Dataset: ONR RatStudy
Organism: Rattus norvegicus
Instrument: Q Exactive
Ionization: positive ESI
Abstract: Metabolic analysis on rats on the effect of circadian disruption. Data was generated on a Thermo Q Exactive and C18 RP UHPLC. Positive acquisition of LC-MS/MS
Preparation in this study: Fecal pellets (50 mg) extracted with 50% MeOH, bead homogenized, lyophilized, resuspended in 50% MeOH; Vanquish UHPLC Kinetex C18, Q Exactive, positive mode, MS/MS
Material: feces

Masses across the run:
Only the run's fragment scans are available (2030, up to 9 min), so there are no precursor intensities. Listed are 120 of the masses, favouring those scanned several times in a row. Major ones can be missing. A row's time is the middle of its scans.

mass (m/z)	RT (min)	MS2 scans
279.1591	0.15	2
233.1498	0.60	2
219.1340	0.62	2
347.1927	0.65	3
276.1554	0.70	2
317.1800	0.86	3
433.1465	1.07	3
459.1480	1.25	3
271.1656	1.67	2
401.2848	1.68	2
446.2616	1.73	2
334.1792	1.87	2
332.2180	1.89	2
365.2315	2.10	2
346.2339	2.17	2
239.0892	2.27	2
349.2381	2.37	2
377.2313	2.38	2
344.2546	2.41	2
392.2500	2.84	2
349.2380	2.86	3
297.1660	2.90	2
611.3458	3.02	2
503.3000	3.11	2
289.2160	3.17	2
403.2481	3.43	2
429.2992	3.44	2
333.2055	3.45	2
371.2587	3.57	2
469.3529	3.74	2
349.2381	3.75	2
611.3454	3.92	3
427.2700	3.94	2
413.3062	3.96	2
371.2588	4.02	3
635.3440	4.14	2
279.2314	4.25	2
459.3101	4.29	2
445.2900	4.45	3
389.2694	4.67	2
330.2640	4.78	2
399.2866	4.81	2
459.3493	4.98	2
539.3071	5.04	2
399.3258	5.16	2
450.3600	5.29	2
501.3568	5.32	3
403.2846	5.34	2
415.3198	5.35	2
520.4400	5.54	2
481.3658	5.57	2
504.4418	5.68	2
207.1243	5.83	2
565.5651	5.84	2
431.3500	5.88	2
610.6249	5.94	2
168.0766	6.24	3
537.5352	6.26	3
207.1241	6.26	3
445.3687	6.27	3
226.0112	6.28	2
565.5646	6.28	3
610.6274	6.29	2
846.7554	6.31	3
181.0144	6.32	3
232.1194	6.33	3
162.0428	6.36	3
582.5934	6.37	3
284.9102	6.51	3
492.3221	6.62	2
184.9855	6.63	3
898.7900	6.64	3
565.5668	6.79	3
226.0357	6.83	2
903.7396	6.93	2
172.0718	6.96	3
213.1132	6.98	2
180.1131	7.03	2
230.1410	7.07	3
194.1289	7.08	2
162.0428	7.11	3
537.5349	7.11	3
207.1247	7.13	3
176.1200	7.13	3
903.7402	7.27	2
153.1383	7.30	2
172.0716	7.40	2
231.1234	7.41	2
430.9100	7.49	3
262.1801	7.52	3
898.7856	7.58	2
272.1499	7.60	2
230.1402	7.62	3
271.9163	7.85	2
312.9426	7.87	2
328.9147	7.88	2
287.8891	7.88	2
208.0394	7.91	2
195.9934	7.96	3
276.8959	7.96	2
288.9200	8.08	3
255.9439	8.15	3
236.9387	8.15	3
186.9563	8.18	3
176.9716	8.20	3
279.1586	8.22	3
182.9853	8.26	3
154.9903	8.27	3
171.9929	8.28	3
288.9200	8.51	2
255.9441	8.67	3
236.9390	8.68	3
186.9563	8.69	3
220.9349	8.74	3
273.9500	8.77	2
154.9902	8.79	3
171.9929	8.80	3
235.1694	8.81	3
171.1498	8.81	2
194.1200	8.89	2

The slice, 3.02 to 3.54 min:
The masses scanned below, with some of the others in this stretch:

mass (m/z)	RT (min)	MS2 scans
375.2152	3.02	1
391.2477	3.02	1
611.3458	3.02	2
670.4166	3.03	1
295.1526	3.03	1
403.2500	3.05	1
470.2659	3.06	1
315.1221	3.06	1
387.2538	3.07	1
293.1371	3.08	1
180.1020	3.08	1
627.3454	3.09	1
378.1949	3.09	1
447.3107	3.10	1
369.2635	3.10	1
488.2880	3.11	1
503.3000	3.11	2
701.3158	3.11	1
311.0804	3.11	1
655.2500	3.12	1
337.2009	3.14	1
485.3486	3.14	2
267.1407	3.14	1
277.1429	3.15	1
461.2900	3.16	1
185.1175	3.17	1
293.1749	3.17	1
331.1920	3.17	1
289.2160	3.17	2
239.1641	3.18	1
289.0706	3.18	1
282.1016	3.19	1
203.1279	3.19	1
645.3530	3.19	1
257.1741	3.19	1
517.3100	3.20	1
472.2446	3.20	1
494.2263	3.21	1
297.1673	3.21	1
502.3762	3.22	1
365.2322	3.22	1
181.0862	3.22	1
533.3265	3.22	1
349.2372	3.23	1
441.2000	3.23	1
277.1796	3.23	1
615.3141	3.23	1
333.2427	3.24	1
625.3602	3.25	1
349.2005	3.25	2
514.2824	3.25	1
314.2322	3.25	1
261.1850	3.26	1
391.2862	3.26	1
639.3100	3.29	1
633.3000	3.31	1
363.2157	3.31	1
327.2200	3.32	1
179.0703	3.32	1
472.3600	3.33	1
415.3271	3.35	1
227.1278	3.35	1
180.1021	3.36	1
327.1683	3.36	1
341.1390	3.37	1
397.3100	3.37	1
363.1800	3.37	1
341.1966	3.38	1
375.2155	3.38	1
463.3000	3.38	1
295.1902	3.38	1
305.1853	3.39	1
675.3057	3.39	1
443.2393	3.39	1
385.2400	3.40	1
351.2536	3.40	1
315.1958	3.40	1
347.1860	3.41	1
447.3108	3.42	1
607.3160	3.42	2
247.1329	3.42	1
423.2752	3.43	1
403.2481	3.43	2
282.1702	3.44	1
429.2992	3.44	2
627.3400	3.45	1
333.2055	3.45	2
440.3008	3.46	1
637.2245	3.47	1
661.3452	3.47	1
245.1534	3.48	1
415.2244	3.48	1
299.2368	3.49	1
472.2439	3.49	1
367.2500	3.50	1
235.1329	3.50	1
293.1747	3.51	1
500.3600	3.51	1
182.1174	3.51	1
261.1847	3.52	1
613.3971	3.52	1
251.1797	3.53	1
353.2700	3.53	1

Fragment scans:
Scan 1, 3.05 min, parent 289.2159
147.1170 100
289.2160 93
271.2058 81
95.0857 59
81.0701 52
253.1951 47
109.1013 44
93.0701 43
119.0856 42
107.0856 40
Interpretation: C19H28O2, [M+H]+: Dehydroepiandrosterone or an isomer (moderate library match). C12CCC3(C)C(=O)CCC3C1CC=C1CC(O)CCC12C The spectrum does not separate it from androstanedione (CC12CCC3C(CCC4CC(=O)CCC43C)C1CCC2=O). (Steroids and steroid derivatives).
Peak formulas, by exact mass: 81.0701: C6H9+; 93.0701: C7H9+; 95.0857: C7H11+; 107.0856: C8H11+; 109.1013: C8H13+; 119.0856: C9H11+; 147.1170: C11H15+; 253.1951: C19H25+; 271.2058: C19H27O+; 289.2160: precursor

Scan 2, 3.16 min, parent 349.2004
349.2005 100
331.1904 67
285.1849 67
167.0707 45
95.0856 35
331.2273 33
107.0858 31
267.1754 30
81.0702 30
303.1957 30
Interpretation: Composition C20H29O5+; not identified further.
Peak formulas, by exact mass: 81.0702: C6H9+; 95.0856: C7H11+; 107.0858: C8H11+; 167.0707: C9H11O3+; 267.1754: C19H23O+; 285.1849: C19H25O2+; 303.1957: C19H27O3+; 331.1904: C20H27O4+; 349.2005: precursor

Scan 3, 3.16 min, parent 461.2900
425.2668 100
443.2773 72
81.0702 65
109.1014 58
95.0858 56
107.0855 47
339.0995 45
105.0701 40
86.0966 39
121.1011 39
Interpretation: Fragments with one fitting formula: 121.1011 C9H13+, 109.1014 C8H13+, 107.0855 C8H11+, 105.0701 C8H9+, 95.0858 C7H11+, 86.0966 C5H12N+, 81.0702 C6H9+. Commonly read as 86.0966 (leucine or isoleucine immonium), though other structures fit. Formula: undetermined. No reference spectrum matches.

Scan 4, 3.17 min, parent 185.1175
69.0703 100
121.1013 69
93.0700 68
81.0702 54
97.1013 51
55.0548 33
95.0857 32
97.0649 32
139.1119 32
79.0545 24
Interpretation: Ion C10H17O3+, likely [M+H]+ of C10H16O3; structure open.
Peak formulas, by exact mass: 55.0548: C4H7+; 69.0703: C5H9+; 79.0545: C6H7+; 81.0702: C6H9+; 93.0700: C7H9+; 95.0857: C7H11+; 97.0649: C6H9O+; 97.1013: C7H13+; 121.1013: C9H13+; 139.1119: C9H15O+
Ranked candidates: Sebacic acid, O=C(O)CCCCCCCCC(=O)O as [M+H-H2O]+, p=18%; oxacycloundecane-2,11-dione, O=C1CCCCCCCCC(=O)O1 as [M+H]+, p=3%; none of these, p=79%

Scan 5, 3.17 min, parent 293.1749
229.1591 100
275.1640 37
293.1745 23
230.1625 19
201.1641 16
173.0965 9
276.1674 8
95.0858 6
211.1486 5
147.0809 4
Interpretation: Ion formula probably C17H25O4+.
Peak formulas, by exact mass: 95.0858: C7H11+; 147.0809: C10H11O+; 173.0965: C12H13O+; 201.1641: C15H21+; 211.1486: C16H19+; 229.1591: C16H21O+; 275.1640: C17H23O3+; 293.1745: precursor

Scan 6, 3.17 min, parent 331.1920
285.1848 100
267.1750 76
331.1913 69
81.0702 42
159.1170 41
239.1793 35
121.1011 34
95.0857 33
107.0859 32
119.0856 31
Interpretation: Ion C20H27O4+, likely [M+H]+ of C20H26O4; structure open.
Peak formulas, by exact mass: 81.0702: C6H9+; 95.0857: C7H11+; 107.0859: C8H11+; 119.0856: C9H11+; 121.1011: C9H13+; 159.1170: C12H15+; 239.1793: C18H23+; 267.1750: C19H23O+; 285.1848: C19H25O2+; 331.1913: precursor
Ranked candidates for C20H26O4 [M+H]+: 15-Hydroxy-7-oxodehydroabietic acid, CC(C)(O)c1ccc2c(c1)C(=O)CC1C(C)(C(=O)O)CCCC21C, p=33%; C=C1C(=O)C23CCC4C(C)(C(=O)O)CCCC4(C)C2=CCC1(O)C3, p=9%; C=C(CO)c1ccc2c(c1)C(O)CC1C(C)(C(=O)O)CCCC21C, p=7%; C=C1C(=O)C23CC1CC=C2C1(C)CCCC(C)(C(=O)O)C1C(O)C3, p=4%; none of these, p=47%

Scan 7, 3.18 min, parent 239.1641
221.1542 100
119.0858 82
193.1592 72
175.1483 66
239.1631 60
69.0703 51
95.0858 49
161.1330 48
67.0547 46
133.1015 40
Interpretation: Level 3: related to the [M+H]+ ion of 1-methyl-4-(6-methylhept-5-en-2-yl)-2,3-dioxabicyclo[2.2.2]oct-5-ene, CC(C)=CCCC(C)C12C=CC(C)(CC1)OO2, with +O -CH2 (+1.9793 Da). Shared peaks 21, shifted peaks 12. Ion C14H23O3+, neutral C14H22O3. Treat the relationship as a lead only.
Peak formulas, by exact mass: 67.0547: C5H7+; 69.0703: C5H9+; 95.0858: C7H11+; 119.0858: C9H11+; 133.1015: C10H13+; 161.1330: C12H17+; 175.1483: C13H19+; 193.1592: C13H21O+; 221.1542: C14H21O2+; 239.1631: precursor

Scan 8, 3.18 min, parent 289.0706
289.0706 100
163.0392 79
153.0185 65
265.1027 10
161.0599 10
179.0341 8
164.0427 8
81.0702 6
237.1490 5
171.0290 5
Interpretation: Level 3: C15H12O6 | [M+H]+ | Eriodictyol or isomer | O=C1CC(c2ccc(O)c(O)c2)Oc2cc(O)cc(O)c21 Could also be 3-(3,4-Dihydroxyphenyl)-1-(2,4,6-trihydroxyphenyl)prop-2-en-1-one (O=C(C=Cc1ccc(O)c(O)c1)c1c(O)cc(O)cc1O). (Phenylpropanoids and polyketides / Flavonoids).
Peak formulas, by exact mass: 153.0185: C7H5O4+; 161.0599: C10H9O2+; 163.0392: C9H7O3+; 171.0290: C7H7O5+; 179.0341: C9H7O4+; 289.0706: precursor

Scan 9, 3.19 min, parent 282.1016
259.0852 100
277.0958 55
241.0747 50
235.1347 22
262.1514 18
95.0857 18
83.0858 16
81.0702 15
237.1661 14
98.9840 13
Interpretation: Fragments with one fitting formula: 95.0857 C7H11+, 83.0858 C6H11+, 81.0702 C6H9+. Formula: undetermined. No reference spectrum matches.

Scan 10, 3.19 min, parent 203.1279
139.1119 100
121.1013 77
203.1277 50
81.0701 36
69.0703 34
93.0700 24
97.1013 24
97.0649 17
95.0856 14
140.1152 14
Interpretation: Neutral formula C10H18O4 ([M+H]+); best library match Sebacic acid, SMILES O=C(O)CCCCCCCCC(=O)O. Isomers are not excluded. (Fatty Acyls).
Peak formulas, by exact mass: 69.0703: C5H9+; 81.0701: C6H9+; 93.0700: C7H9+; 95.0856: C7H11+; 97.0649: C6H9O+; 97.1013: C7H13+; 121.1013: C9H13+; 139.1119: C9H15O+; 203.1277: precursor

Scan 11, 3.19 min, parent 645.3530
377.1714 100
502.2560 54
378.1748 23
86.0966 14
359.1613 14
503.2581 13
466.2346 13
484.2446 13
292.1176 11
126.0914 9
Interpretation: Ion C33H49N4O9+, likely [M+H]+ of C33H48N4O9; structure open.
Peak formulas, by exact mass: 86.0966: C5H12N+; 126.0914: C7H12NO+; 292.1176: C15H18NO5+; 359.1613: C19H23N2O5+; 377.1714: C19H25N2O6+; 466.2346: C26H32N3O5+; 484.2446: C26H34N3O6+; 502.2560: C26H36N3O7+

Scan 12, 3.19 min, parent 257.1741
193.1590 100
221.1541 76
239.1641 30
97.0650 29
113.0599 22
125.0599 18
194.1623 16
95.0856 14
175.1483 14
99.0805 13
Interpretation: Composition C14H25O4+; not identified further.
Peak formulas, by exact mass: 95.0856: C7H11+; 97.0650: C6H9O+; 99.0805: C6H11O+; 113.0599: C6H9O2+; 125.0599: C7H9O2+; 175.1483: C13H19+; 193.1590: C13H21O+; 221.1541: C14H21O2+; 239.1641: C14H23O3+

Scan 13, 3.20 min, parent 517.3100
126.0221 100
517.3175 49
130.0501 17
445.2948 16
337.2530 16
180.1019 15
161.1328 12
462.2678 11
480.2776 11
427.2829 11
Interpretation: Fragments with one fitting formula: 161.1328 C12H17+, 130.0501 C5H8NO3+. Formula: undetermined. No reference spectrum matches.

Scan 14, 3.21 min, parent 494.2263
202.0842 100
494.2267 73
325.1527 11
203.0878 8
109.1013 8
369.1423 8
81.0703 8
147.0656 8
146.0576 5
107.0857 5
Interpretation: Fragments with one fitting formula: 109.1013 C8H13+, 107.0857 C8H11+, 81.0703 C6H9+. Formula: undetermined. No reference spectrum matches.

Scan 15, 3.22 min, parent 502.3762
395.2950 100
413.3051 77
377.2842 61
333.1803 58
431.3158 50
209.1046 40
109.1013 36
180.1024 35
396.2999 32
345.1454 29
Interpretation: Ion formula probably C27H52NO7+. Likely class: Steroids and steroid derivatives. This scan alone may not settle the call.
Peak formulas, by exact mass: 109.1013: C8H13+; 180.1024: C10H14NO2+; 209.1046: C11H15NO3+•; 413.3051: C27H41O3+; 431.3158: C27H43O4+

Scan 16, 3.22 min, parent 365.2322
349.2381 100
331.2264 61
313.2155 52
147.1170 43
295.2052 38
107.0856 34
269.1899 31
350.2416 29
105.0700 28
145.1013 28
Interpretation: Composition C21H33O5+; not identified further.
Peak formulas, by exact mass: 105.0700: C8H9+; 107.0856: C8H11+; 145.1013: C11H13+; 147.1170: C11H15+; 269.1899: C19H25O+

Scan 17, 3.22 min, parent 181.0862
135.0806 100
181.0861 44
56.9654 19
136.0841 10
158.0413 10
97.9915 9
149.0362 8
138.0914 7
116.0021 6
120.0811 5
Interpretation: Ion C10H13O3+, likely [M+H]+ of C10H12O3; structure open.
Peak formulas, by exact mass: 135.0806: C9H11O+; 181.0861: precursor

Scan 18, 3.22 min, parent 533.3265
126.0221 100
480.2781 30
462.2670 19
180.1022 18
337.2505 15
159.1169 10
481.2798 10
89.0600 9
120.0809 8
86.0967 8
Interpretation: [M+NH4]+ of C26H45NO7S; a weak lead is taurohyocholic acid, CC(CCC(=O)NCCS(=O)(=O)O)C1CCC2C3C(O)C(O)C4CC(O)CCC4(C)C3CCC12C or something close to it. Likely class: Steroids and steroid derivatives.
Peak formulas, by exact mass: 86.0967: C5H12N+; 120.0809: C8H10N+; 126.0221: C2H8NO3S+; 159.1169: C12H15+; 180.1022: C10H14NO2+; 462.2670: C26H40NO4S+; 480.2781: C26H42NO5S+
Ranked candidates for C26H45NO7S [M+NH4]+: taurohyocholic acid, CC(CCC(=O)NCCS(=O)(=O)O)C1CCC2C3C(O)C(O)C4CC(O)CCC4(C)C3CCC12C, p=18%; CC(CCC(=O)NCCS(=O)(=O)O)C1CCC2C3(O)CCC4CC(O)CCC4(C)C3CC(O)C12C, p=9%; none of these, p=73%

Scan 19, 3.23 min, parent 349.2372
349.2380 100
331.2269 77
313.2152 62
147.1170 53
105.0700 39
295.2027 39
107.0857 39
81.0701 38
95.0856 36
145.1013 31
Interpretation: Composition C21H33O4+; not identified further.
Peak formulas, by exact mass: 81.0701: C6H9+; 95.0856: C7H11+; 105.0700: C8H9+; 107.0857: C8H11+; 145.1013: C11H13+; 147.1170: C11H15+; 313.2152: C21H29O2+; 331.2269: C21H31O3+; 349.2380: precursor

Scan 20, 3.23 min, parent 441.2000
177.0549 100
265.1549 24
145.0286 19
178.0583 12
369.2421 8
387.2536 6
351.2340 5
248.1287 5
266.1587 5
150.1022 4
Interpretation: C24H28N2O6, [M+H]+: Diferuloyl putrescine or an isomer (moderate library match). COc1cc(C=CC(=O)NCCCCNC(=O)C=Cc2ccc(O)c(OC)c2)ccc1O. Class: Phenols.
Peak formulas, by exact mass: 145.0286: C9H5O2+; 177.0549: C10H9O3+; 248.1287: C14H18NO3+; 265.1549: C14H21N2O3+

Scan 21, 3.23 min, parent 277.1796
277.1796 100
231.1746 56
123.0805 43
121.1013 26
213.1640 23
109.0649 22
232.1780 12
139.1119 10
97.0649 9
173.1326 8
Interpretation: [M+H]+ of C17H24O3; best candidate, uncertain: 13-Keto-8(14)-Podocarpen-18-oic acid, CC1(C(=O)O)CCCC2(C)C3CCC(=O)C=C3CCC12.
Peak formulas, by exact mass: 97.0649: C6H9O+; 109.0649: C7H9O+; 121.1013: C9H13+; 123.0805: C8H11O+; 139.1119: C9H15O+; 173.1326: C13H17+; 213.1640: C16H21+; 231.1746: C16H23O+; 277.1796: precursor
Ranked candidates for C17H24O3 [M+H]+: 13-Keto-8(14)-Podocarpen-18-oic acid, CC1(C(=O)O)CCCC2(C)C3CCC(=O)C=C3CCC12, p=61%; CC1(C(=O)O)CCC2C(CCC3=CC(=O)CCC32C)C1, p=4%; CC(C)=C1CC(C)(C(=O)O)C23CCCC12CC(=O)CC3, p=3%; none of these, p=32%

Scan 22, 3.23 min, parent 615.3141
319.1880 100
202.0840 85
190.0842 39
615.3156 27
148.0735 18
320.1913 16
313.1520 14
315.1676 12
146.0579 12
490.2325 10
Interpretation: Ion C33H44N4NaO6+, likely [M+Na]+ of C33H44N4O6; structure open.
Peak formulas, by exact mass: 146.0579: C7H9NNaO+; 148.0735: C7H11NNaO+; 190.0842: C9H13NNaO2+; 202.0840: C10H13NNaO2+; 615.3156: precursor
Ranked candidates for C33H44N4O6 [M+Na]+: Urobilinogen, CCC1=C(C)C(Cc2[nH]c(Cc3[nH]c(CC4NC(=O)C(C)=C4CC)c(C)c3CCC(=O)O)c(CCC(=O)O)c2C)NC1=O, p=50%; CCC1=C(C)C(Cc2[nH]c(Cc3[nH]c(CC4NC(=O)C(CC)=C4C)c(C)c3CCC(=O)O)c(CCC(=O)O)c2C)NC1=O, p=6%; none of these, p=44%

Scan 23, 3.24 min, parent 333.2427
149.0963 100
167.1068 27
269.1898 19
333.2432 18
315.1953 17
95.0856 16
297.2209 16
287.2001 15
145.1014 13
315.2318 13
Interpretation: Composition C21H33O3+; not identified further.
Peak formulas, by exact mass: 95.0856: C7H11+; 145.1014: C11H13+; 149.0963: C10H13O+; 167.1068: C10H15O2+; 269.1898: C19H25O+; 287.2001: C19H27O2+; 297.2209: C21H29O+; 315.2318: C21H31O2+; 333.2432: precursor

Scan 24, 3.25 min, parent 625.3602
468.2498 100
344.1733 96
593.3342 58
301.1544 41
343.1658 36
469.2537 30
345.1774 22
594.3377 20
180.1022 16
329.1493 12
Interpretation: Ion C34H49N4O7+, likely [M+H]+ of C34H48N4O7; structure open. Likely class: Tetrapyrroles and derivatives.
Peak formulas, by exact mass: 180.1022: C10H14NO2+; 301.1544: C17H21N2O3+; 329.1493: C18H21N2O4+; 343.1658: C19H23N2O4+; 344.1733: C19H24N2O4+•; 468.2498: C26H34N3O5+; 593.3342: C33H45N4O6+

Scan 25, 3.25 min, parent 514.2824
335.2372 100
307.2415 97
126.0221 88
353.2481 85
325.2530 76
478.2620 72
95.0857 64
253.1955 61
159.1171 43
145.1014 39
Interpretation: Ion C26H44NO7S+, likely [M+H]+ of C26H43NO7S; structure open. Likely class: Steroids and steroid derivatives.
Peak formulas, by exact mass: 95.0857: C7H11+; 126.0221: C2H8NO3S+; 145.1014: C11H13+; 159.1171: C12H15+; 253.1955: C19H25+; 307.2415: C23H31+; 325.2530: C23H33O+; 335.2372: C24H31O+; 353.2481: C24H33O2+; 478.2620: C26H40NO5S+
Ranked candidates for C26H43NO7S [M+H]+: CC(=CCC(=O)NCCS(=O)(=O)O)C1CCC2C3C(O)C(O)C4CC(O)CCC4(C)C3CCC12C (in silico), p=20%; CC(C=CC(=O)NCCS(=O)(=O)O)C1CCC2C3C(O)CC4CC(O)CCC4(C)C3CC(O)C12C (in silico), p=3%; none of these, p=77%

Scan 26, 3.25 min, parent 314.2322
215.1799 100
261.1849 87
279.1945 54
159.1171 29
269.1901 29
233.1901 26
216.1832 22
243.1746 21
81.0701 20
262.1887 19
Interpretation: Ion C17H32NO4+, likely [M+NH4]+ of C17H28O4; structure open.
Peak formulas, by exact mass: 81.0701: C6H9+; 159.1171: C12H15+; 215.1799: C16H23+; 233.1901: C16H25O+; 243.1746: C17H23O+; 261.1849: C17H25O2+; 279.1945: C17H27O3+

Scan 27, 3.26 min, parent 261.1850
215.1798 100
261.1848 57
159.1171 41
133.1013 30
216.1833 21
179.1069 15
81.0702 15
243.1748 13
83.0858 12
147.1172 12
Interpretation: Appears at about the same time as scan 26, and the two masses fit one molecule, C17H28O4, as [M+NH4]+ there and [M+H-2H2O]+ here. That would make the ion C17H25O2+.
Peak formulas, by exact mass: 81.0702: C6H9+; 83.0858: C6H11+; 133.1013: C10H13+; 147.1172: C11H15+; 159.1171: C12H15+; 179.1069: C11H15O2+; 215.1798: C16H23+; 243.1748: C17H23O+; 261.1848: precursor

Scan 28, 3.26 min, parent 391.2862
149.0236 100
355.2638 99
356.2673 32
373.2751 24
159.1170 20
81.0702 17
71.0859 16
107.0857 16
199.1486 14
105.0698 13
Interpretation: Ion C24H39O4+, likely [M+H-H2O]+ of C24H40O5; structure open. Likely class: Steroids and steroid derivatives.
Peak formulas, by exact mass: 71.0859: C5H11+; 81.0702: C6H9+; 105.0698: C8H9+; 107.0857: C8H11+; 149.0236: C8H5O3+; 159.1170: C12H15+; 199.1486: C15H19+; 355.2638: C24H35O2+; 373.2751: C24H37O3+
Ranked candidates: 3alpha,12beta-Dihydroxy-5beta-chol-9(11)-en-24-oic Acid, CC(CCC(=O)O)C1CCC2C3CCC4CC(O)CCC4(C)C3=CC(O)C12C as [M+H]+, p=14%; 3beta-Hydroxy-11-oxo-5beta-cholan-24-oic Acid, CC(CCC(=O)O)C1CCC2C3CCC4CC(O)CCC4(C)C3C(=O)CC12C as [M+H]+, p=4%; CC(CCC(=O)O)C1CCC2C3C(O)CC4CC(O)CCC4(C)C3C(O)CC12C as [M+H-H2O]+, p=4%; cholic acid, CC(CCC(=O)O)C1CCC2C3C(O)CC4CC(O)CCC4(C)C3CC(O)C12C as [M+H-H2O]+, p=3%; none of these, p=75%

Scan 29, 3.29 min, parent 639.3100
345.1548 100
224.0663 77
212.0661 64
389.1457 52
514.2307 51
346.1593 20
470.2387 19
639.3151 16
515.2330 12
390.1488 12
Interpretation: Formula: undetermined. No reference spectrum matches.

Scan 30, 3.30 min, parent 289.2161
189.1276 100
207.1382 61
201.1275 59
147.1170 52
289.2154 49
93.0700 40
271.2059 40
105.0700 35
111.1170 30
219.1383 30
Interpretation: Composition C19H29O2+; not identified further.
Peak formulas, by exact mass: 93.0700: C7H9+; 105.0700: C8H9+; 111.1170: C8H15+; 147.1170: C11H15+; 189.1276: C13H17O+; 201.1275: C14H17O+; 207.1382: C13H19O2+; 219.1383: C14H19O2+; 271.2059: C19H27O+; 289.2154: precursor

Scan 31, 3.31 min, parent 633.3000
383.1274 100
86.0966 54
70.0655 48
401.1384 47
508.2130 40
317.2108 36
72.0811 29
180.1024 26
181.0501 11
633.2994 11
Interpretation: Fragments with one fitting formula: 86.0966 C5H12N+, 72.0811 C4H10N+, 70.0655 C4H8N+. Commonly read as 86.0966 (leucine or isoleucine immonium), 70.0655 (proline immonium), though other structures fit. Formula: undetermined. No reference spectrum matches.

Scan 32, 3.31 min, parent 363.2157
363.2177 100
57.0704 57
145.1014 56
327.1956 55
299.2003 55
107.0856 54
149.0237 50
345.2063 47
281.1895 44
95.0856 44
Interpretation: Ion C21H31O5+, likely [M+H]+ of C21H30O5; structure open.
Peak formulas, by exact mass: 57.0704: C4H9+; 95.0856: C7H11+; 107.0856: C8H11+; 145.1014: C11H13+; 149.0237: C8H5O3+; 281.1895: C20H25O+; 299.2003: C20H27O2+; 327.1956: C21H27O3+; 345.2063: C21H29O4+; 363.2177: precursor

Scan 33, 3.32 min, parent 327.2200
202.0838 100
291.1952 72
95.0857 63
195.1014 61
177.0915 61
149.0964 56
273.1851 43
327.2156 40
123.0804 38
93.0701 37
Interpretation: Fragments with one fitting formula: 95.0857 C7H11+, 93.0701 C7H9+. Formula: undetermined. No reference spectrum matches.

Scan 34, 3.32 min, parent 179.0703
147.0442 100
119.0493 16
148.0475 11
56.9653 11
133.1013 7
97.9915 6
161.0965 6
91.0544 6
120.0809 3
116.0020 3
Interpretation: Neutral losses: CH4O to 147.0442, C2H4O2 to 119.0493. Formula candidates: C10H11O3+, score 0.51. If right, neutral C10H10O3, [M+H]+. If C10H11O3+: assigned product ions: 147.0442 C9H7O2+, 119.0493 C8H7O+, 91.0544 C7H7+. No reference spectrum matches.

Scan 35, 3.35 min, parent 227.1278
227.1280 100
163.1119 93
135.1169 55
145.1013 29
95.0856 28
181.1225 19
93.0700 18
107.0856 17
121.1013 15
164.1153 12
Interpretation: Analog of Dodecanedioic acid (O=C(O)CCCCCCCCCCC(=O)O); mass difference -4.0313, -H4. (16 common, 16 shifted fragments) Ion C12H19O4+, neutral C12H18O4. The scaffold is a hypothesis.
Peak formulas, by exact mass: 93.0700: C7H9+; 95.0856: C7H11+; 107.0856: C8H11+; 121.1013: C9H13+; 135.1169: C10H15+; 145.1013: C11H13+; 163.1119: C11H15O+; 181.1225: C11H17O2+; 227.1280: precursor

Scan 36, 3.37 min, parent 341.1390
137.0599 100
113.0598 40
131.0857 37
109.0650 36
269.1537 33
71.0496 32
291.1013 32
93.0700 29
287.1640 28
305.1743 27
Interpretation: Ion formula probably C20H21O5+.
Peak formulas, by exact mass: 71.0496: C4H7O+; 93.0700: C7H9+; 109.0650: C7H9O+; 113.0598: C6H9O2+; 131.0857: C10H11+; 137.0599: C8H9O2+; 269.1537: C18H21O2+; 291.1013: C19H15O3+

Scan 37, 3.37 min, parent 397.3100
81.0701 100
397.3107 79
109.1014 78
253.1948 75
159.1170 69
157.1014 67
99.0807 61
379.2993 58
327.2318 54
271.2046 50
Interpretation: Composition C27H41O2+; not identified further. Likely class: Steroids and steroid derivatives.
Peak formulas, by exact mass: 81.0701: C6H9+; 99.0807: C6H11O+; 109.1014: C8H13+; 157.1014: C12H13+; 159.1170: C12H15+; 253.1948: C19H25+; 271.2046: C19H27O+; 327.2318: C22H31O2+; 379.2993: C27H39O+; 397.3107: precursor

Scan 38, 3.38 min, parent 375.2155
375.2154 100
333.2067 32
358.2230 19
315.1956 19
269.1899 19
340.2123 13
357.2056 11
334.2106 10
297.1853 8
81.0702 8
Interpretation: Ion C20H32NaO5+, likely [M+Na]+ of C20H32O5; structure open.
Peak formulas, by exact mass: 81.0702: C6H9+; 269.1899: C19H25O+; 297.1853: C20H25O2+; 315.1956: C20H27O3+; 333.2067: C20H29O4+; 357.2056: C20H30NaO4+; 375.2154: precursor

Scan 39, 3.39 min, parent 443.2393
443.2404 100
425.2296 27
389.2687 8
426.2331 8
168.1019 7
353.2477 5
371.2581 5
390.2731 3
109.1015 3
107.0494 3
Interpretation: Ion C24H36NaO6+, likely [M+Na]+ of C24H36O6; structure open.
Peak formulas, by exact mass: 107.0494: C7H7O+; 109.1015: C8H13+; 425.2296: C24H34NaO5+; 443.2404: precursor

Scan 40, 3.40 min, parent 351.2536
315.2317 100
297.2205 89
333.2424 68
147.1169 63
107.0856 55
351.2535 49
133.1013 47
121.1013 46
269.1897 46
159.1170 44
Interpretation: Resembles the [M+H-H2O]+ spectrum of aphidicolin (CC1(CO)C(O)CCC2(C)C1CCC1CC3CC12CCC3(O)CO, m/z 321.2424); the precursor differs by +CH2O. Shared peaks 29, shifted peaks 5. That gives C21H35O4+. The formula is firmer than the structure.
Peak formulas, by exact mass: 107.0856: C8H11+; 121.1013: C9H13+; 133.1013: C10H13+; 147.1169: C11H15+; 159.1170: C12H15+; 269.1897: C19H25O+; 297.2205: C21H29O+; 315.2317: C21H31O2+; 333.2424: C21H33O3+; 351.2535: precursor

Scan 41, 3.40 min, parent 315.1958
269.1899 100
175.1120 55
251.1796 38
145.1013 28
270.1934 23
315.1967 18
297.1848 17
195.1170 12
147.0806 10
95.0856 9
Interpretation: Composition C20H27O3+; not identified further.
Peak formulas, by exact mass: 95.0856: C7H11+; 145.1013: C11H13+; 147.0806: C10H11O+; 175.1120: C12H15O+; 195.1170: C15H15+; 251.1796: C19H23+; 269.1899: C19H25O+; 297.1848: C20H25O2+; 315.1967: precursor

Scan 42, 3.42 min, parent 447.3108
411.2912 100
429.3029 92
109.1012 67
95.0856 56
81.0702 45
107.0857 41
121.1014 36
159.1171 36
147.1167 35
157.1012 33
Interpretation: Level 3: related to the [M+H-H2O]+ ion of cholic acid, CC(CCC(=O)O)C1CCC2C3C(O)CC4CC(O)CCC4(C)C3CC(O)C12C, with +C3H4O (+56.0262 Da). (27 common, 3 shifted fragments) That gives C27H43O5+. The link is tentative.
Peak formulas, by exact mass: 81.0702: C6H9+; 95.0856: C7H11+; 107.0857: C8H11+; 109.1012: C8H13+; 121.1014: C9H13+; 147.1167: C11H15+; 157.1012: C12H13+; 159.1171: C12H15+; 411.2912: C27H39O3+; 429.3029: C27H41O4+

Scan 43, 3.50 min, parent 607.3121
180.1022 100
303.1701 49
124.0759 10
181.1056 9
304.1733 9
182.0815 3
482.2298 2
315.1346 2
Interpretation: Ion formula probably C33H43N4O7+. Likely class: Tetrapyrroles and derivatives.
Peak formulas, by exact mass: 124.0759: C7H10NO+; 180.1022: C10H14NO2+; 303.1701: C17H23N2O3+

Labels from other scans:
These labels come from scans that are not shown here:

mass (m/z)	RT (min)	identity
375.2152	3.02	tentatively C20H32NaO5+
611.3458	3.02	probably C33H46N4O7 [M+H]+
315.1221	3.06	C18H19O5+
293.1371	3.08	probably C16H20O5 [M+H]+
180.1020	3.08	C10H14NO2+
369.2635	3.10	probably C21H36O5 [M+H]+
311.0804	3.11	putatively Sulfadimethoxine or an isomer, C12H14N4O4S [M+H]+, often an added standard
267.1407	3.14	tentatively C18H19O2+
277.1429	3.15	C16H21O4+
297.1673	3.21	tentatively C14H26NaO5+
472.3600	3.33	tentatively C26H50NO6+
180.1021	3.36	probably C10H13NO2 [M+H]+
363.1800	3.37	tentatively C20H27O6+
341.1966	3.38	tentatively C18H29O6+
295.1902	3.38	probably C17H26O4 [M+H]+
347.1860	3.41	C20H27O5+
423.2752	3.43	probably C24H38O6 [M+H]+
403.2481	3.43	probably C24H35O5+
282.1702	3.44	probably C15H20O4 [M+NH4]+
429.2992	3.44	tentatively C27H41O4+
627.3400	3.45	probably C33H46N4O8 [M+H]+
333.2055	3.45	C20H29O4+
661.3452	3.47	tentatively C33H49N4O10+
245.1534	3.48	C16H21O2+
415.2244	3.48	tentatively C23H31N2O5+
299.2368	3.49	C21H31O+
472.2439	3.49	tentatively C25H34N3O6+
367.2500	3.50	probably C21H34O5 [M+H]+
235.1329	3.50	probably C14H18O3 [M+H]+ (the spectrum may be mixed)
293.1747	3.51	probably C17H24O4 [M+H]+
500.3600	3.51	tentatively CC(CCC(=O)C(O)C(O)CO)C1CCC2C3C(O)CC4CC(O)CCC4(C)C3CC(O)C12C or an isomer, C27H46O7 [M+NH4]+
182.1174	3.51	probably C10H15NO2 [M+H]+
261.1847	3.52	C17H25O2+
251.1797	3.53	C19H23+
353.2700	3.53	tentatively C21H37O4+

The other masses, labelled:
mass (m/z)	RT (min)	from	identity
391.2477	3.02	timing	probably [M+Na]+ of the molecule that gives 369.2635 (C21H36O5)
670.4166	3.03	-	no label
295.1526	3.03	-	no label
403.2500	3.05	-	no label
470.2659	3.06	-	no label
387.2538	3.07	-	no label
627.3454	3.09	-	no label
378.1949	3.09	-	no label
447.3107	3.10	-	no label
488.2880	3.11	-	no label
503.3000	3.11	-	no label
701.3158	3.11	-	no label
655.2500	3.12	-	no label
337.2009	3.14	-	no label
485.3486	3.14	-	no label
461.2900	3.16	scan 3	no label
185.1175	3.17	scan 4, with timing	probably [M+H-H2O]+ of the molecule that gives 203.1279 (putatively Sebacic acid)
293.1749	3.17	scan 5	tentatively C17H25O4+
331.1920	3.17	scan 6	probably C20H26O4 [M+H]+
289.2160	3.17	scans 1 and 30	tentatively Dehydroepiandrosterone or an isomer, C19H28O2 [M+H]+
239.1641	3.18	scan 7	probably C14H22O3 [M+H]+
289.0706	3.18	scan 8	tentatively Eriodictyol or an isomer, C15H12O6 [M+H]+
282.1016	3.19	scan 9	no label
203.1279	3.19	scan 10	putatively Sebacic acid, C10H18O4 [M+H]+
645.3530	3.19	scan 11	probably C33H48N4O9 [M+H]+
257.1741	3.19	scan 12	C14H25O4+
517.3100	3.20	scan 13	no label
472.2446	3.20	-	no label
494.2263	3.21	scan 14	no label
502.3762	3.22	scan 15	tentatively C27H52NO7+
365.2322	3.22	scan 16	C21H33O5+
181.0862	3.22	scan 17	probably C10H12O3 [M+H]+
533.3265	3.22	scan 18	tentatively taurohyocholic acid or an isomer, C26H45NO7S [M+NH4]+
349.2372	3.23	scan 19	C21H33O4+
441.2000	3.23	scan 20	tentatively Diferuloyl putrescine or an isomer, C24H28N2O6 [M+H]+
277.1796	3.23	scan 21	tentatively 13-Keto-8(14)-Podocarpen-18-oic acid, C17H24O3 [M+H]+
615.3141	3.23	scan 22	probably C33H44N4O6 [M+Na]+
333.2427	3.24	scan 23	C21H33O3+
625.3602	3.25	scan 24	probably C34H48N4O7 [M+H]+
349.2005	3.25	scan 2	C20H29O5+
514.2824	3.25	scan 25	probably C26H43NO7S [M+H]+
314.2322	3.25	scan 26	probably C17H28O4 [M+NH4]+
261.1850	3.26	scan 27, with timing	probably [M+H-2H2O]+ of the molecule that gives 314.2322 (C17H28O4)
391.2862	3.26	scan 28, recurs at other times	probably C24H40O5 [M+H-H2O]+ (perhaps background, or a peak's tail)
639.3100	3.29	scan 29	no label
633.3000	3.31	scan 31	no label
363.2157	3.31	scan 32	probably C21H30O5 [M+H]+
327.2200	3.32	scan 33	no label
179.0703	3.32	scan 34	no label
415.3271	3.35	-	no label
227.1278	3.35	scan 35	C12H19O4+
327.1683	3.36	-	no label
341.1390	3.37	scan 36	tentatively C20H21O5+
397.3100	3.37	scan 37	C27H41O2+
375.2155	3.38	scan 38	probably C20H32O5 [M+Na]+
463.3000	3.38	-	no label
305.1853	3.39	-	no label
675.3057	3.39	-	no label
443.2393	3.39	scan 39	probably C24H36O6 [M+Na]+
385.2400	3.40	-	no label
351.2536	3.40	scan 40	C21H35O4+
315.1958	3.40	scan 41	C20H27O3+
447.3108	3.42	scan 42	C27H43O5+
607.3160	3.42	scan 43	tentatively C33H43N4O7+
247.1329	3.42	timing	probably [M+H-H2O]+ of the molecule that gives 282.1702 (C15H20O4)
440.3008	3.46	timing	probably [M+NH4]+ of the molecule that gives 423.2752 (C24H38O6)
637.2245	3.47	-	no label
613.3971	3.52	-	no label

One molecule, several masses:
- At 3.10 min, 2 masses probably come from one molecule, C21H36O5: 369.2635 [M+H]+ and 391.2477 [M+Na]+.
- At 3.19 min, 2 masses probably come from one molecule, putatively Sebacic acid (C10H18O4): 203.1279 [M+H]+ and 185.1175 [M+H-H2O]+.
- At 3.25 min, 2 masses probably come from one molecule, C17H28O4: 314.2322 [M+NH4]+ and 261.1850 [M+H-2H2O]+.
- At 3.43 min, 2 masses probably come from one molecule, C24H38O6: 423.2752 [M+H]+ and 440.3008 [M+NH4]+.
- At 3.44 min, 2 masses probably come from one molecule, C15H20O4: 282.1702 [M+NH4]+ and 247.1329 [M+H-H2O]+.